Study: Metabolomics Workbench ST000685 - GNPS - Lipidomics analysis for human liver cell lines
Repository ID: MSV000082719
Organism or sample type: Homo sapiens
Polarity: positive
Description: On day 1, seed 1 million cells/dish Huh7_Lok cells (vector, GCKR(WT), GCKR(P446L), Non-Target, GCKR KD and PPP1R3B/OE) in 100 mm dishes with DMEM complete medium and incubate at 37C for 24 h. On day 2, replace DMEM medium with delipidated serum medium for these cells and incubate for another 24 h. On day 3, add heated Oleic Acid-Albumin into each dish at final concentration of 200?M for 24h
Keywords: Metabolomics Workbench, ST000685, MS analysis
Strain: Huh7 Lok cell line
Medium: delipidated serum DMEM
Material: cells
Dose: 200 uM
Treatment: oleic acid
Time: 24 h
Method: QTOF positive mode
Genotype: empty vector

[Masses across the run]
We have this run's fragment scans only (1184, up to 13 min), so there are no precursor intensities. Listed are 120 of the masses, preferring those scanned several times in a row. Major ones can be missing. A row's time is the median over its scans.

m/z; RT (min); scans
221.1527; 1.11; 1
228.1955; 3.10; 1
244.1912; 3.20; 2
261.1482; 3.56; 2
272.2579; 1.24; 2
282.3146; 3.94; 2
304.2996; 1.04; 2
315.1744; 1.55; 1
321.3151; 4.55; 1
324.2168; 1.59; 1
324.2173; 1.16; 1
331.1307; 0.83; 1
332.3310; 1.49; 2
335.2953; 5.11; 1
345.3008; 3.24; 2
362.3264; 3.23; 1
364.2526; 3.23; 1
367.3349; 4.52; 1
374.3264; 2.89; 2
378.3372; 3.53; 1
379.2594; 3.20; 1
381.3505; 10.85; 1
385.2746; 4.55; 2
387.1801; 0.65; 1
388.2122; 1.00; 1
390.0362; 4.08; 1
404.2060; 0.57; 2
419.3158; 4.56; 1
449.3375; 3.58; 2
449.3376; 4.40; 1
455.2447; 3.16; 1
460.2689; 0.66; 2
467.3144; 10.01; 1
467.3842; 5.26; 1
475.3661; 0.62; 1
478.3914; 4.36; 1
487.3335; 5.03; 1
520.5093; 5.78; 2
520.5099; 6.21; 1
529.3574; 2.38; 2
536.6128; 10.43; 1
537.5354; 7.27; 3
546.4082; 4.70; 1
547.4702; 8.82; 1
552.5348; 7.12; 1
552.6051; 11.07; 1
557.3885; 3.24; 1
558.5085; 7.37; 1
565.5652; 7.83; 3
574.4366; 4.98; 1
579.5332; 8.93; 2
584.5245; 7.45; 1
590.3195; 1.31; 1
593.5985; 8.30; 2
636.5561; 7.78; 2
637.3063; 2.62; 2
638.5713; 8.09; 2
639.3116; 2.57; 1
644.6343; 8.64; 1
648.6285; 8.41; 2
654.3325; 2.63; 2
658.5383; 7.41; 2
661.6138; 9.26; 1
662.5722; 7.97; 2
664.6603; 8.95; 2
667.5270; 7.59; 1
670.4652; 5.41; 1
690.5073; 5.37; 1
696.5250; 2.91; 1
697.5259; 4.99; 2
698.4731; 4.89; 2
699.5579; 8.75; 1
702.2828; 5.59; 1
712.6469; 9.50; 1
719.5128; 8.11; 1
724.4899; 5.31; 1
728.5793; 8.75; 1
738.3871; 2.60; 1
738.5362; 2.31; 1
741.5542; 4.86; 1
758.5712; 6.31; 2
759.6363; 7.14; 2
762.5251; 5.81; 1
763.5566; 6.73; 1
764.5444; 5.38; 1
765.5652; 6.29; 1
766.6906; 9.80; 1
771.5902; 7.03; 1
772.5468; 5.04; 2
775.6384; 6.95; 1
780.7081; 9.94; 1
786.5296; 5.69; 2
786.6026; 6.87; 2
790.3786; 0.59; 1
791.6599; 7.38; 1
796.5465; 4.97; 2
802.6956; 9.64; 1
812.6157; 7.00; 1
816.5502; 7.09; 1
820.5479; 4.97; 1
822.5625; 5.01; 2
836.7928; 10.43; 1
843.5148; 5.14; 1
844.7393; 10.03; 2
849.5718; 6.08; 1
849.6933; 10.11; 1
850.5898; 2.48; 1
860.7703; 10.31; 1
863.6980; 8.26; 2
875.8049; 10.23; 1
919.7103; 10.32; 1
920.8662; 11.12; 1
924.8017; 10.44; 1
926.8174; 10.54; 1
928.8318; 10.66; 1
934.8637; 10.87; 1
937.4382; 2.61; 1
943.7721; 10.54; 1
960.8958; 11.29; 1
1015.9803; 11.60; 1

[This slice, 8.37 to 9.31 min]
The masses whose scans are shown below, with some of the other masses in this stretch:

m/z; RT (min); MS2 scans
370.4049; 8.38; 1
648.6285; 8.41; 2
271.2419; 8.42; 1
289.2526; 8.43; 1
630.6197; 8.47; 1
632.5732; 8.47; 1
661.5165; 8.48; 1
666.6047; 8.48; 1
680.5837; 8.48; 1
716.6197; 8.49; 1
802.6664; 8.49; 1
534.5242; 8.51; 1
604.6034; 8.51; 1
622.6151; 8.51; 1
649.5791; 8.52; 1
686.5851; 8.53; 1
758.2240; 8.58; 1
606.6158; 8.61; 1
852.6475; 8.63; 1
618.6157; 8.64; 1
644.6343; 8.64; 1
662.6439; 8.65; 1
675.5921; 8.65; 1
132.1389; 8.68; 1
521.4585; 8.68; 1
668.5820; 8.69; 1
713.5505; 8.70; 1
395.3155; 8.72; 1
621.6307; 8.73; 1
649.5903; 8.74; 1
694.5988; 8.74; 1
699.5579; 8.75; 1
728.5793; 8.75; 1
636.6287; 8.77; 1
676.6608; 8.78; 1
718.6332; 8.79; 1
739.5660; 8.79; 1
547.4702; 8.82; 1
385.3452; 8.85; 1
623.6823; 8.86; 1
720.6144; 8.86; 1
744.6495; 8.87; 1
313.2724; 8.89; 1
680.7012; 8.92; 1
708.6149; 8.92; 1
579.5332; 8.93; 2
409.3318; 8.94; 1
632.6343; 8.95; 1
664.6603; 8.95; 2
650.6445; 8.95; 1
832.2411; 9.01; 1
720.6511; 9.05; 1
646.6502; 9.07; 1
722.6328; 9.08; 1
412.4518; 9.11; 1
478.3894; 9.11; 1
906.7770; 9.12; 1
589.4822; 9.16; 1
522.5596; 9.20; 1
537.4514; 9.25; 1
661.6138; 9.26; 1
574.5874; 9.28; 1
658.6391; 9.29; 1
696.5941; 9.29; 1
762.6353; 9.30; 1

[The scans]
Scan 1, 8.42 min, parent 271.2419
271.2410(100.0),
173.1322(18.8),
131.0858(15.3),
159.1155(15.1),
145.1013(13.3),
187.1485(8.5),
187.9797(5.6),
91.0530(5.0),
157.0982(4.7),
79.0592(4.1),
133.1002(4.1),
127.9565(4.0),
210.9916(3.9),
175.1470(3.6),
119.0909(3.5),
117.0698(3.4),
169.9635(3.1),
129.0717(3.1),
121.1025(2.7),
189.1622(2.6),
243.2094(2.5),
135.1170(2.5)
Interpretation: Composition C20H31+; not identified further. This ion alone may not settle the call.
Peak assignments: m/z 271.2410 C20H31+ precursor | m/z 243.2094 C18H27+ (C2H4 lost) | m/z 187.1485 C14H19+ (C6H12 lost) | m/z 175.1470 C13H19+ (C7H12 lost) | m/z 173.1322 C13H17+ (C7H14 lost) | m/z 145.1013 C11H13+ | m/z 135.1170 C10H15+ | m/z 133.1002 C10H13+ | m/z 131.0858 C10H11+ | m/z 117.0698 C9H9+

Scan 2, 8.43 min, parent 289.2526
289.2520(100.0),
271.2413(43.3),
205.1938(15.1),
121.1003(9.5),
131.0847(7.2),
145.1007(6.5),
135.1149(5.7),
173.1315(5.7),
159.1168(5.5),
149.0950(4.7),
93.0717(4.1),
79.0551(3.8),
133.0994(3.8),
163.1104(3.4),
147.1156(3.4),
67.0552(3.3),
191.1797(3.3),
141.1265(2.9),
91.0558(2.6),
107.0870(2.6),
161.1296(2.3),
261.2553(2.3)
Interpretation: Composition C20H33O+; not identified further. Likely class: Fatty Acyls.
Peak assignments: m/z 289.2520 C20H33O+ precursor | m/z 271.2413 C20H31+ (H2O lost) | m/z 205.1938 C15H25+ (C5H8O lost) | m/z 191.1797 C14H23+ (C6H10O lost) | m/z 173.1315 C13H17+ | m/z 159.1168 C12H15+ | m/z 149.0950 C10H13O+ | m/z 147.1156 C11H15+ | m/z 145.1007 C11H13+ | m/z 141.1265 C9H17O+ | m/z 131.0847 C10H11+ | m/z 121.1003 C9H13+ | m/z 79.0551 C6H7+

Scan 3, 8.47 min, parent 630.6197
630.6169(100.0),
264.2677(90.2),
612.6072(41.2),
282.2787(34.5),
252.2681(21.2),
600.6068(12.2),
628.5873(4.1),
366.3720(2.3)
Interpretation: Composition C42H80NO2+; not identified further.
Peak assignments: m/z 630.6169 C42H80NO2+ precursor | m/z 612.6072 C42H78NO+ (H2O lost) | m/z 600.6068 C41H78NO+ (CH2O lost) | m/z 282.2787 C18H36NO+ | m/z 264.2677 C18H34N+ | m/z 252.2681 C17H34N+

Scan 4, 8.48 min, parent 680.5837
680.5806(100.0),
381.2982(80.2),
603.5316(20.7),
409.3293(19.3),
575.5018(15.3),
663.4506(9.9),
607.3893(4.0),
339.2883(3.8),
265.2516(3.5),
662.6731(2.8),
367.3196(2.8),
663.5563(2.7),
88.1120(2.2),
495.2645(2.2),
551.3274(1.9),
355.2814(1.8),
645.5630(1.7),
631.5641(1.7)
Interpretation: Likely formula C41H74O6 ([M+NH4]+, ion C41H78NO6+). Likely class: Glycerolipids.
Peak assignments: m/z 680.5806 C41H78NO6+ precursor | m/z 603.5316 C39H71O4+ (C2H7NO2 lost) | m/z 575.5018 C37H67O4+ | m/z 409.3293 C25H45O4+ | m/z 381.2982 C23H41O4+ | m/z 339.2883 C21H39O3+ | m/z 265.2516 C18H33O+

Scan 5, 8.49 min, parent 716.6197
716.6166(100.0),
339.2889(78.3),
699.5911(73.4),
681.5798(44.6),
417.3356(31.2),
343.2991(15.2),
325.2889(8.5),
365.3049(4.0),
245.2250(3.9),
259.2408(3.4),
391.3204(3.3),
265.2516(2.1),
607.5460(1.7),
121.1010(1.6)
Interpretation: DG 18:1_24:4, C45H78O5, [M+NH4]+; diacylglycerol by its class-specific fragments. Chain lengths come from the fragments; sn-positions and double-bond positions are open.
Peak assignments: m/z 716.6166 C45H82NO5+ precursor | m/z 699.5911 C45H79O5+ (NH3 lost) | m/z 681.5798 C45H77O4+ (H2O + NH3 lost) | m/z 417.3356 C27H45O3+ | m/z 391.3204 C25H43O3+ | m/z 365.3049 C23H41O3+ | m/z 343.2991 C24H39O+ | m/z 339.2889 C21H39O3+ | m/z 325.2889 C24H37+ | m/z 259.2408 C19H31+ | m/z 245.2250 C18H29+

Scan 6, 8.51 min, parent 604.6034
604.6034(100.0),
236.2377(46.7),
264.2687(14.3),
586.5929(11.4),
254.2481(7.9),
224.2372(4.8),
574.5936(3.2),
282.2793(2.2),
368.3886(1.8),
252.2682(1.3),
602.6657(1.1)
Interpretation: Composition C40H78NO2+; not identified further. Likely class: Sphingolipids.
Peak assignments: m/z 604.6034 C40H78NO2+ precursor | m/z 586.5929 C40H76NO+ (H2O lost) | m/z 574.5936 C39H76NO+ (CH2O lost) | m/z 282.2793 C18H36NO+ | m/z 264.2687 C18H34N+ | m/z 254.2481 C16H32NO+ | m/z 236.2377 C16H30N+ | m/z 224.2372 C15H30N+

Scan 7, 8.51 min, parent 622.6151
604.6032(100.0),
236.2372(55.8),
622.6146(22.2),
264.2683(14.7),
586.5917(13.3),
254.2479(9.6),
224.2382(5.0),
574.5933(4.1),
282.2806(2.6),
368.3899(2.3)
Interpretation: Tentatively the lipid Cer 40:1;O2 (C40H79NO3, [M+H]+).
Peak assignments: m/z 622.6146 C40H80NO3+ precursor | m/z 604.6032 C40H78NO2+ (H2O lost) | m/z 586.5917 C40H76NO+ (2 H2O lost) | m/z 574.5933 C39H76NO+ (CH4O2 lost) | m/z 264.2683 C18H34N+ | m/z 254.2479 C16H32NO+ | m/z 236.2372 C16H30N+ | m/z 224.2382 C15H30N+

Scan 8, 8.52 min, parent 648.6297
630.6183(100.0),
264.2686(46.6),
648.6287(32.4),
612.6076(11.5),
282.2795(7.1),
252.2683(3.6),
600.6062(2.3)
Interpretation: Fragments are those of a ceramide. Mass fits Cer 18:1;O2/24:1, C42H81NO3, as [M+H]+. Double-bond positions are not determined.
Peak assignments: m/z 648.6287 C42H82NO3+ precursor | m/z 630.6183 C42H80NO2+ (H2O lost) | m/z 612.6076 C42H78NO+ (2 H2O lost) | m/z 282.2795 C18H36NO+ | m/z 264.2686 C18H34N+

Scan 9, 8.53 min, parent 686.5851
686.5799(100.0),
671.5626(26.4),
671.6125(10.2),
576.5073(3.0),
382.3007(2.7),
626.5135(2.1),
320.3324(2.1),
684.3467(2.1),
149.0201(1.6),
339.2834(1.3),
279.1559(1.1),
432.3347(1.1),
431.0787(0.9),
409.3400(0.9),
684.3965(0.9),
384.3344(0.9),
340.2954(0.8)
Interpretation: Likely the lipid Cer 42:2;O2 (C42H81NO3, [M+K]+). This ion alone may not settle the call.
Peak assignments: m/z 686.5799 C42H81KNO3+ precursor | m/z 576.5073 C35H71KNO2+ | m/z 382.3007 C25H43K+• | m/z 320.3324 C22H42N+

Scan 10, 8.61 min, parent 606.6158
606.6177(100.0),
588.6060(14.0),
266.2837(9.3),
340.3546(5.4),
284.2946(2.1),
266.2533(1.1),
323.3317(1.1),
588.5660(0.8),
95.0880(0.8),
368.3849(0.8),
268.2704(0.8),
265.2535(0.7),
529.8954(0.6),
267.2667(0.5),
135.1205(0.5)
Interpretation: Composition C40H80NO2+; not identified further. Likely class: Sphingolipids.
Peak assignments: m/z 606.6177 C40H80NO2+ precursor | m/z 588.6060 C40H78NO+ (H2O lost) | m/z 323.3317 C22H43O+ | m/z 284.2946 C18H38NO+ | m/z 266.2837 C18H36N+ | m/z 265.2535 C18H33O+
Possible structures for C40H79NO2 [M+H]+ (probability): N-[(E,2S,3R)-3-hydroxyoctadec-4-en-2-yl]docosanamide, CCCCCCCCCCCCCC=CC(O)C(C)NC(=O)CCCCCCCCCCCCCCCCCCCCC: 43% | CCCCCCCCCCCCCC=CC(O)CCNC(=O)CCCCCCCCCCCCCCCCCCCCC (in silico): 3% | CCCCCCCCCCCCCC=CCC(CO)NC(=O)CCCCCCCCCCCCCCCCCCCCC (in silico): 3% | other: 51%

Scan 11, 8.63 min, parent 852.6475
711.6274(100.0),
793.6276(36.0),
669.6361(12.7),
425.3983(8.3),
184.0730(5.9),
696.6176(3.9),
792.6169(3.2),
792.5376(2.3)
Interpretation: Composition C49H91NO8P+; not identified further. Likely class: Glycerophospholipids.
Peak assignments: m/z 711.6274 C47H83O4+ | m/z 669.6361 C42H85O5+ | m/z 425.3983 C27H53O3+ | m/z 184.0730 C5H15NO4P+

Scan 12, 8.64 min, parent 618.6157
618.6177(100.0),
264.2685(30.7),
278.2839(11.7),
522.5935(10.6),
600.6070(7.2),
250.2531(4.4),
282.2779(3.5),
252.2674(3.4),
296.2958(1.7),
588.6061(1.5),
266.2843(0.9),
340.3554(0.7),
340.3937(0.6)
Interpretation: Cer 41:1;O2, C41H81NO3, [M+H-H2O]+; ceramide by its class-specific fragments. Only the total of carbons and double bonds is known.
Peak assignments: m/z 618.6177 C41H80NO2+ precursor | m/z 600.6070 C41H78NO+ (H2O lost) | m/z 588.6061 C40H78NO+ (CH2O lost) | m/z 522.5935 C36H76N+ (C5H4O2 lost) | m/z 296.2958 C19H38NO+ | m/z 282.2779 C18H36NO+ | m/z 278.2839 C19H36N+ | m/z 264.2685 C18H34N+ | m/z 252.2674 C17H34N+ | m/z 250.2531 C17H32N+

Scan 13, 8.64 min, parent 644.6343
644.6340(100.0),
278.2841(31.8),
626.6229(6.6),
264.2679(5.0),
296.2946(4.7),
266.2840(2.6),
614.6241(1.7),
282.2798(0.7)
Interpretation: Composition C43H82NO2+; not identified further. Likely class: Sphingolipids.
Peak assignments: m/z 644.6340 C43H82NO2+ precursor | m/z 626.6229 C43H80NO+ (H2O lost) | m/z 614.6241 C42H80NO+ (CH2O lost) | m/z 296.2946 C19H38NO+ | m/z 278.2841 C19H36N+ | m/z 266.2840 C18H36N+ | m/z 264.2679 C18H34N+

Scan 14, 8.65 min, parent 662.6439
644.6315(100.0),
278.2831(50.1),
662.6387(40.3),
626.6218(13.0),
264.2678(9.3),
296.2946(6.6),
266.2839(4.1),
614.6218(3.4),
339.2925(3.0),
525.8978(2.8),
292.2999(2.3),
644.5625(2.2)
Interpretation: Tentatively the lipid Cer 43:2;O2 (C43H83NO3, [M+H]+).
Peak assignments: m/z 662.6387 C43H84NO3+ precursor | m/z 644.6315 C43H82NO2+ (H2O lost) | m/z 626.6218 C43H80NO+ (2 H2O lost) | m/z 296.2946 C19H38NO+ | m/z 278.2831 C19H36N+ | m/z 266.2839 C18H36N+ | m/z 264.2678 C18H34N+

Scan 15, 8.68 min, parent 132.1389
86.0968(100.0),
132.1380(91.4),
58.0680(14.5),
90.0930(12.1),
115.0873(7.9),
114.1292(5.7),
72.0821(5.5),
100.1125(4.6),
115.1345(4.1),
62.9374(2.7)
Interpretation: Likely formula C7H17NO ([M+H]+, ion C7H18NO+). Likely class: Organonitrogen compounds.
Peak assignments: m/z 132.1380 C7H18NO+ precursor | m/z 100.1125 C6H14N+ (CH4O lost) | m/z 86.0968 C5H12N+ (C2H6O lost)

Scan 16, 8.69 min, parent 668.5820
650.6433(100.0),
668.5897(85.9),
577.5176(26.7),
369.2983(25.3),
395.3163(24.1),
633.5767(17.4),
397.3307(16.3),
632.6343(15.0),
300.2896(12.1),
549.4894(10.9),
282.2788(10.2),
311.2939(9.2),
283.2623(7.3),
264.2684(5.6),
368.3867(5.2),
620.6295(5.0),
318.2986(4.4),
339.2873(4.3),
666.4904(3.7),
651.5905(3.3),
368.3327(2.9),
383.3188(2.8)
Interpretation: Composition C40H78NO6+; not identified further.

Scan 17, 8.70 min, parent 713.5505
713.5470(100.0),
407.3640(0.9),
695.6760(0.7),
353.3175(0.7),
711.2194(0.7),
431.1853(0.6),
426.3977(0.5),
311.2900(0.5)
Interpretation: Tentative composition C41H78O7P+. This scan alone may not settle the call.

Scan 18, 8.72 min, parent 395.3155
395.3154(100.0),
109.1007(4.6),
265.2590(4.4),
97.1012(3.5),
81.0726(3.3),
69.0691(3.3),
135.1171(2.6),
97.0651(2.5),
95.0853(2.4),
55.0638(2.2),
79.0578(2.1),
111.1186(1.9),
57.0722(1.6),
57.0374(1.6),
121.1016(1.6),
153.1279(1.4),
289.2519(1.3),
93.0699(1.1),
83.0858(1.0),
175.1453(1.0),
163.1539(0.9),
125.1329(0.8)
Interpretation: Composition C24H43O4+; not identified further.
Peak assignments: m/z 395.3154 C24H43O4+ precursor | m/z 289.2519 C20H33O+ | m/z 153.1279 C10H17O+ | m/z 135.1171 C10H15+ | m/z 125.1329 C9H17+ | m/z 121.1016 C9H13+ | m/z 109.1007 C8H13+ | m/z 97.1012 C7H13+ | m/z 97.0651 C6H9O+ | m/z 95.0853 C7H11+ | m/z 93.0699 C7H9+ | m/z 83.0858 C6H11+ | m/z 69.0691 C5H9+

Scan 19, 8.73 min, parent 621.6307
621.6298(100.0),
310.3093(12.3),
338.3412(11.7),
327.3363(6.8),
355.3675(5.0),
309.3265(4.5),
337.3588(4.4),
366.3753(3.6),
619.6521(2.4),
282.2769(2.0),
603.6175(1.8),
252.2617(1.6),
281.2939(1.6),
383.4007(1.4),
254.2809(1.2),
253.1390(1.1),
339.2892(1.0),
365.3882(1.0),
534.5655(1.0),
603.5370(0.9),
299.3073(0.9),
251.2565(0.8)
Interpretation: Likely formula C40H80N2O2 ([M+H]+, ion C40H81N2O2+).
Peak assignments: m/z 621.6298 C40H81N2O2+ precursor | m/z 603.6175 C40H79N2O+ (H2O lost) | m/z 383.4007 C24H51N2O+ | m/z 365.3882 C24H49N2+ | m/z 355.3675 C22H47N2O+ | m/z 338.3412 C22H44NO+ | m/z 337.3588 C22H45N2+ | m/z 327.3363 C20H43N2O+ | m/z 310.3093 C20H40NO+ | m/z 309.3265 C20H41N2+ | m/z 282.2769 C18H36NO+ | m/z 281.2939 C18H37N2+
Possible structures for C40H80N2O2 [M+H]+ (probability): CCCCCCCCCCCCCCCCCCCC(=O)NCCNC(=O)CCCCCCCCCCCCCCCCC (in silico): 21% | other: 79%

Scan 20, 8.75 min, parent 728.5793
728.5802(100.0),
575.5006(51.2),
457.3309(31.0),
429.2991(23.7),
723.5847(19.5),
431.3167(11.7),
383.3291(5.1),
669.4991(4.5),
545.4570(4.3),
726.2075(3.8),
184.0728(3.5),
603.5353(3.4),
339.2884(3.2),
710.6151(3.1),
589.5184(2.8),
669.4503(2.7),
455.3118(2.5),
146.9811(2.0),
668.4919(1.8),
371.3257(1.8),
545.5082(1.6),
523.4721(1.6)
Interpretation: Tentative composition C45H78NO6+.
Peak assignments: m/z 728.5802 C45H78NO6+ precursor | m/z 603.5353 C39H71O4+ | m/z 589.5184 C38H69O4+ | m/z 575.5006 C37H67O4+ | m/z 545.4570 C35H61O4+ | m/z 457.3309 C29H45O4+ | m/z 431.3167 C27H43O4+ | m/z 429.2991 C27H41O4+ | m/z 383.3291 C27H43O+ | m/z 339.2884 C21H39O3+

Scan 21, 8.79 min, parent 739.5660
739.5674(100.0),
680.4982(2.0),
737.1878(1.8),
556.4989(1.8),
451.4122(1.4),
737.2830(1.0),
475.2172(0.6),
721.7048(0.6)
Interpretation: Tentative composition C45H80KO5+. This ion alone may not settle the call.

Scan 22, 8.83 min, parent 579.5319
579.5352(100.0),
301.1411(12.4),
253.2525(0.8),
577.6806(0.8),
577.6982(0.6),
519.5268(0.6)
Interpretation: Ranked ion formulas (unconfirmed): C37H71O4+, score 0.18.

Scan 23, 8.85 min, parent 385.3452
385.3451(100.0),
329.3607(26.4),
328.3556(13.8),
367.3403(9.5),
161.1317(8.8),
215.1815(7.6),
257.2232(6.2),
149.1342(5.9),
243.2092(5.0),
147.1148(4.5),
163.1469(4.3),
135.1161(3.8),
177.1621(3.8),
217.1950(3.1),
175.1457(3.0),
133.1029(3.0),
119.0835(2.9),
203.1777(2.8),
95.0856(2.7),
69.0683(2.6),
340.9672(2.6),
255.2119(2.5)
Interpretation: Composition C27H45O+; not identified further.

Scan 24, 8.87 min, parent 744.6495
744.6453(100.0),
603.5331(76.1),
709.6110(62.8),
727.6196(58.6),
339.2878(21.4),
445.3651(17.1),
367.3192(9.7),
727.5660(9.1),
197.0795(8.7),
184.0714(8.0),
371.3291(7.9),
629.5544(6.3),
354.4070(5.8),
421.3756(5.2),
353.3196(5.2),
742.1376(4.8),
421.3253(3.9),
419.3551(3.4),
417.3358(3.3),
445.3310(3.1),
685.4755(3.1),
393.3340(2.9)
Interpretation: DG 44:5, C47H82O5, [M+NH4]+; diacylglycerol by its class-specific fragments. Sum composition; the individual chains are not resolved.
Peak assignments: m/z 744.6453 C47H86NO5+ precursor | m/z 727.6196 C47H83O5+ (NH3 lost) | m/z 709.6110 C47H81O4+ (H2O + NH3 lost) | m/z 603.5331 C39H71O4+ | m/z 445.3651 C29H49O3+ | m/z 445.3310 C28H45O4+ | m/z 417.3358 C27H45O3+ | m/z 371.3291 C26H43O+ | m/z 367.3192 C23H43O3+ | m/z 354.4070 C24H52N+ | m/z 353.3196 C26H41+ | m/z 339.2878 C21H39O3+ | m/z 197.0795 C10H13O4+

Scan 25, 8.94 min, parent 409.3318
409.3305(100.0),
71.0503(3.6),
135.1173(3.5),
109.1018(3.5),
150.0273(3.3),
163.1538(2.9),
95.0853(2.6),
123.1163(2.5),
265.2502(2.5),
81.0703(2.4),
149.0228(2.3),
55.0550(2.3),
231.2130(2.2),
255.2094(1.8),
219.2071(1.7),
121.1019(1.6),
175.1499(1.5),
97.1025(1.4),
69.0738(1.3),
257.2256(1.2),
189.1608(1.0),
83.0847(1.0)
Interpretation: Tentative composition C25H45O4+.

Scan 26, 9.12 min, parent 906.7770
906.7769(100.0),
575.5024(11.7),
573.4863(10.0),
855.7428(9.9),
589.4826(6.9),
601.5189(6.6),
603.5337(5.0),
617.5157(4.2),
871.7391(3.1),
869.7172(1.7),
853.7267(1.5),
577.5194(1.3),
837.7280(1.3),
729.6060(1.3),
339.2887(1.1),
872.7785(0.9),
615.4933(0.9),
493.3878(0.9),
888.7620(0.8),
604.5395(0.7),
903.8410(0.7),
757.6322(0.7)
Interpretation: Tentative composition C55H104NO8+.
Peak assignments: m/z 906.7769 C55H104NO8+ precursor | m/z 888.7620 C55H102NO7+ (H2O lost) | m/z 871.7391 C55H99O7+ (H2O + NH3 lost) | m/z 853.7267 C55H97O6+ (2 H2O + NH3 lost) | m/z 617.5157 C39H69O5+ | m/z 603.5337 C39H71O4+ | m/z 601.5189 C39H69O4+ | m/z 589.4826 C37H65O5+ | m/z 577.5194 C37H69O4+ | m/z 575.5024 C37H67O4+ | m/z 573.4863 C37H65O4+ | m/z 493.3878 C30H53O5+ | m/z 339.2887 C21H39O3+

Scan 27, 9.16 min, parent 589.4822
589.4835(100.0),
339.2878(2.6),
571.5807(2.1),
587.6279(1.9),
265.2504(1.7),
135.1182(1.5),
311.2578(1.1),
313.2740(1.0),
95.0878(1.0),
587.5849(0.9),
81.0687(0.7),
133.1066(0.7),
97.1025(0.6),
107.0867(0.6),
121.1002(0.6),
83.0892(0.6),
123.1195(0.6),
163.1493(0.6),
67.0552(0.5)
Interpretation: Tentative composition C37H65O5+.

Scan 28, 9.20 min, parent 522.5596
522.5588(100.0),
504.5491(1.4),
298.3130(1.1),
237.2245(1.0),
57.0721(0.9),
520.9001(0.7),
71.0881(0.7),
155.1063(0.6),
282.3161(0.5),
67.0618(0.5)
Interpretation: Tentative composition C35H72NO+.

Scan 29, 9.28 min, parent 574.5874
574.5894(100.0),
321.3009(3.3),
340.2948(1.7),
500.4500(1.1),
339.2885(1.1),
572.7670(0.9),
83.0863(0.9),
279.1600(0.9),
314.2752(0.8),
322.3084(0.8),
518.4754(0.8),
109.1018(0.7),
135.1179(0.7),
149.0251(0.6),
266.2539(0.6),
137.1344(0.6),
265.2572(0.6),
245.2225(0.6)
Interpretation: Fragments with one fitting formula: 109.1018 C8H13+, 83.0863 C6H11+.

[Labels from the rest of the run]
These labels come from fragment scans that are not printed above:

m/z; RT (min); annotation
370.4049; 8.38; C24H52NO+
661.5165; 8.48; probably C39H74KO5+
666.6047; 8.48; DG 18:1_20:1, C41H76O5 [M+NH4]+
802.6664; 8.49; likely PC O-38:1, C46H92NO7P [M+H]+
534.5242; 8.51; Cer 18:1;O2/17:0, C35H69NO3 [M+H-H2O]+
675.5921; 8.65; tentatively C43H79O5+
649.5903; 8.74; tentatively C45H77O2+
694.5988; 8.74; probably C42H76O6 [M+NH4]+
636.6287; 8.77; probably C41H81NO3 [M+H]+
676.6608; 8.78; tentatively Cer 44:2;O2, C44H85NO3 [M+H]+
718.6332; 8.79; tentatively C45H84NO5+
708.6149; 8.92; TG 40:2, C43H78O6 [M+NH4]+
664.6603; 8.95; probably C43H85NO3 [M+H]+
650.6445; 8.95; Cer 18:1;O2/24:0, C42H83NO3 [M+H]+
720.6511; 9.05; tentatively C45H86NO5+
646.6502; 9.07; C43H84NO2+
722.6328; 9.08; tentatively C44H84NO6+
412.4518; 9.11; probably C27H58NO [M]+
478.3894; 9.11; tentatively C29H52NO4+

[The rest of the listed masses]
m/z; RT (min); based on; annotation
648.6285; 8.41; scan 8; Cer 18:1;O2/24:1, C42H81NO3 [M+H]+
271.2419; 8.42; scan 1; probably C20H31+
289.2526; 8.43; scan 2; C20H33O+
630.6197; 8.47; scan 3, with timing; probably [M+H-H2O]+ of the molecule that gives 648.6285 (Cer 18:1;O2/24:1)
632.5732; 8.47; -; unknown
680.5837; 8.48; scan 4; probably C41H74O6 [M+NH4]+
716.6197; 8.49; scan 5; DG 18:1_24:4, C45H78O5 [M+NH4]+
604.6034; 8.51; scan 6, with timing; probably [M+H-H2O]+ of the molecule that gives 622.6151 (tentatively Cer 40:1;O2)
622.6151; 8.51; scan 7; tentatively Cer 40:1;O2, C40H79NO3 [M+H]+
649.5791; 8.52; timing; probably [M+H]+ of the molecule that gives 666.6047 (DG 18:1_20:1)
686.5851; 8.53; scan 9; likely Cer 42:2;O2, C42H81NO3 [M+K]+
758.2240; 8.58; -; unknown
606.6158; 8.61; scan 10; C40H80NO2+
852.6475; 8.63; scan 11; C49H91NO8P+
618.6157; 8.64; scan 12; Cer 41:1;O2, C41H81NO3 [M+H-H2O]+
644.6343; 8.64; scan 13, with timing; probably [M+H-H2O]+ of the molecule that gives 662.6439 (tentatively Cer 43:2;O2)
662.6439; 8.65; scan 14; tentatively Cer 43:2;O2, C43H83NO3 [M+H]+
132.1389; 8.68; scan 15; probably C7H17NO [M+H]+
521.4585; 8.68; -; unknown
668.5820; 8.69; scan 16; probably C40H78NO6+
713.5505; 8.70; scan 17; tentatively C41H78O7P+
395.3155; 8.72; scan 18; C24H43O4+
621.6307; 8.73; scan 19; probably C40H80N2O2 [M+H]+
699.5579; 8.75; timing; probably [M+Na]+ of the molecule that gives 694.5988 (C42H76O6)
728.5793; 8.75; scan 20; tentatively C45H78NO6+
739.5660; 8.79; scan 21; tentatively C45H80KO5+
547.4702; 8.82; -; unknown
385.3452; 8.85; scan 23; probably C27H45O+
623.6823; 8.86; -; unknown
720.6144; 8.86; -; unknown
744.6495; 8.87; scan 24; DG 44:5, C47H82O5 [M+NH4]+
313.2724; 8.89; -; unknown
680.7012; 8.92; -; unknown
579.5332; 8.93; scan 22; unknown
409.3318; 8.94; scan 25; tentatively C25H45O4+
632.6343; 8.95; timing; probably [M+H-H2O]+ of the molecule that gives 650.6445 (Cer 18:1;O2/24:0)
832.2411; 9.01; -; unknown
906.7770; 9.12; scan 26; tentatively C55H104NO8+
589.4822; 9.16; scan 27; tentatively C37H65O5+
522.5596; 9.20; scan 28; tentatively C35H72NO+
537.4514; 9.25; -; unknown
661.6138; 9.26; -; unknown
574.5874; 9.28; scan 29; unknown
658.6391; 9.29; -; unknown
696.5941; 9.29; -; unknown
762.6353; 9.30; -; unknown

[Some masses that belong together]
- At 8.41 min, 2 masses probably come from one molecule, Cer 18:1;O2/24:1 (C42H81NO3): 648.6285 [M+H]+ and 630.6197 [M+H-H2O]+.
- At 8.48 min, 2 masses probably come from one molecule, DG 18:1_20:1 (C41H76O5): 666.6047 [M+NH4]+ and 649.5791 [M+H]+.
- At 8.51 min, 2 masses probably come from one molecule, tentatively Cer 40:1;O2 (C40H79NO3): 622.6151 [M+H]+ and 604.6034 [M+H-H2O]+.
- At 8.65 min, 2 masses probably come from one molecule, tentatively Cer 43:2;O2 (C43H83NO3): 662.6439 [M+H]+ and 644.6343 [M+H-H2O]+.
- At 8.74 min, 2 masses probably come from one molecule, C42H76O6: 694.5988 [M+NH4]+ and 699.5579 [M+Na]+.
- At 8.95 min, 2 masses probably come from one molecule, Cer 18:1;O2/24:0 (C42H83NO3): 650.6445 [M+H]+ and 632.6343 [M+H-H2O]+.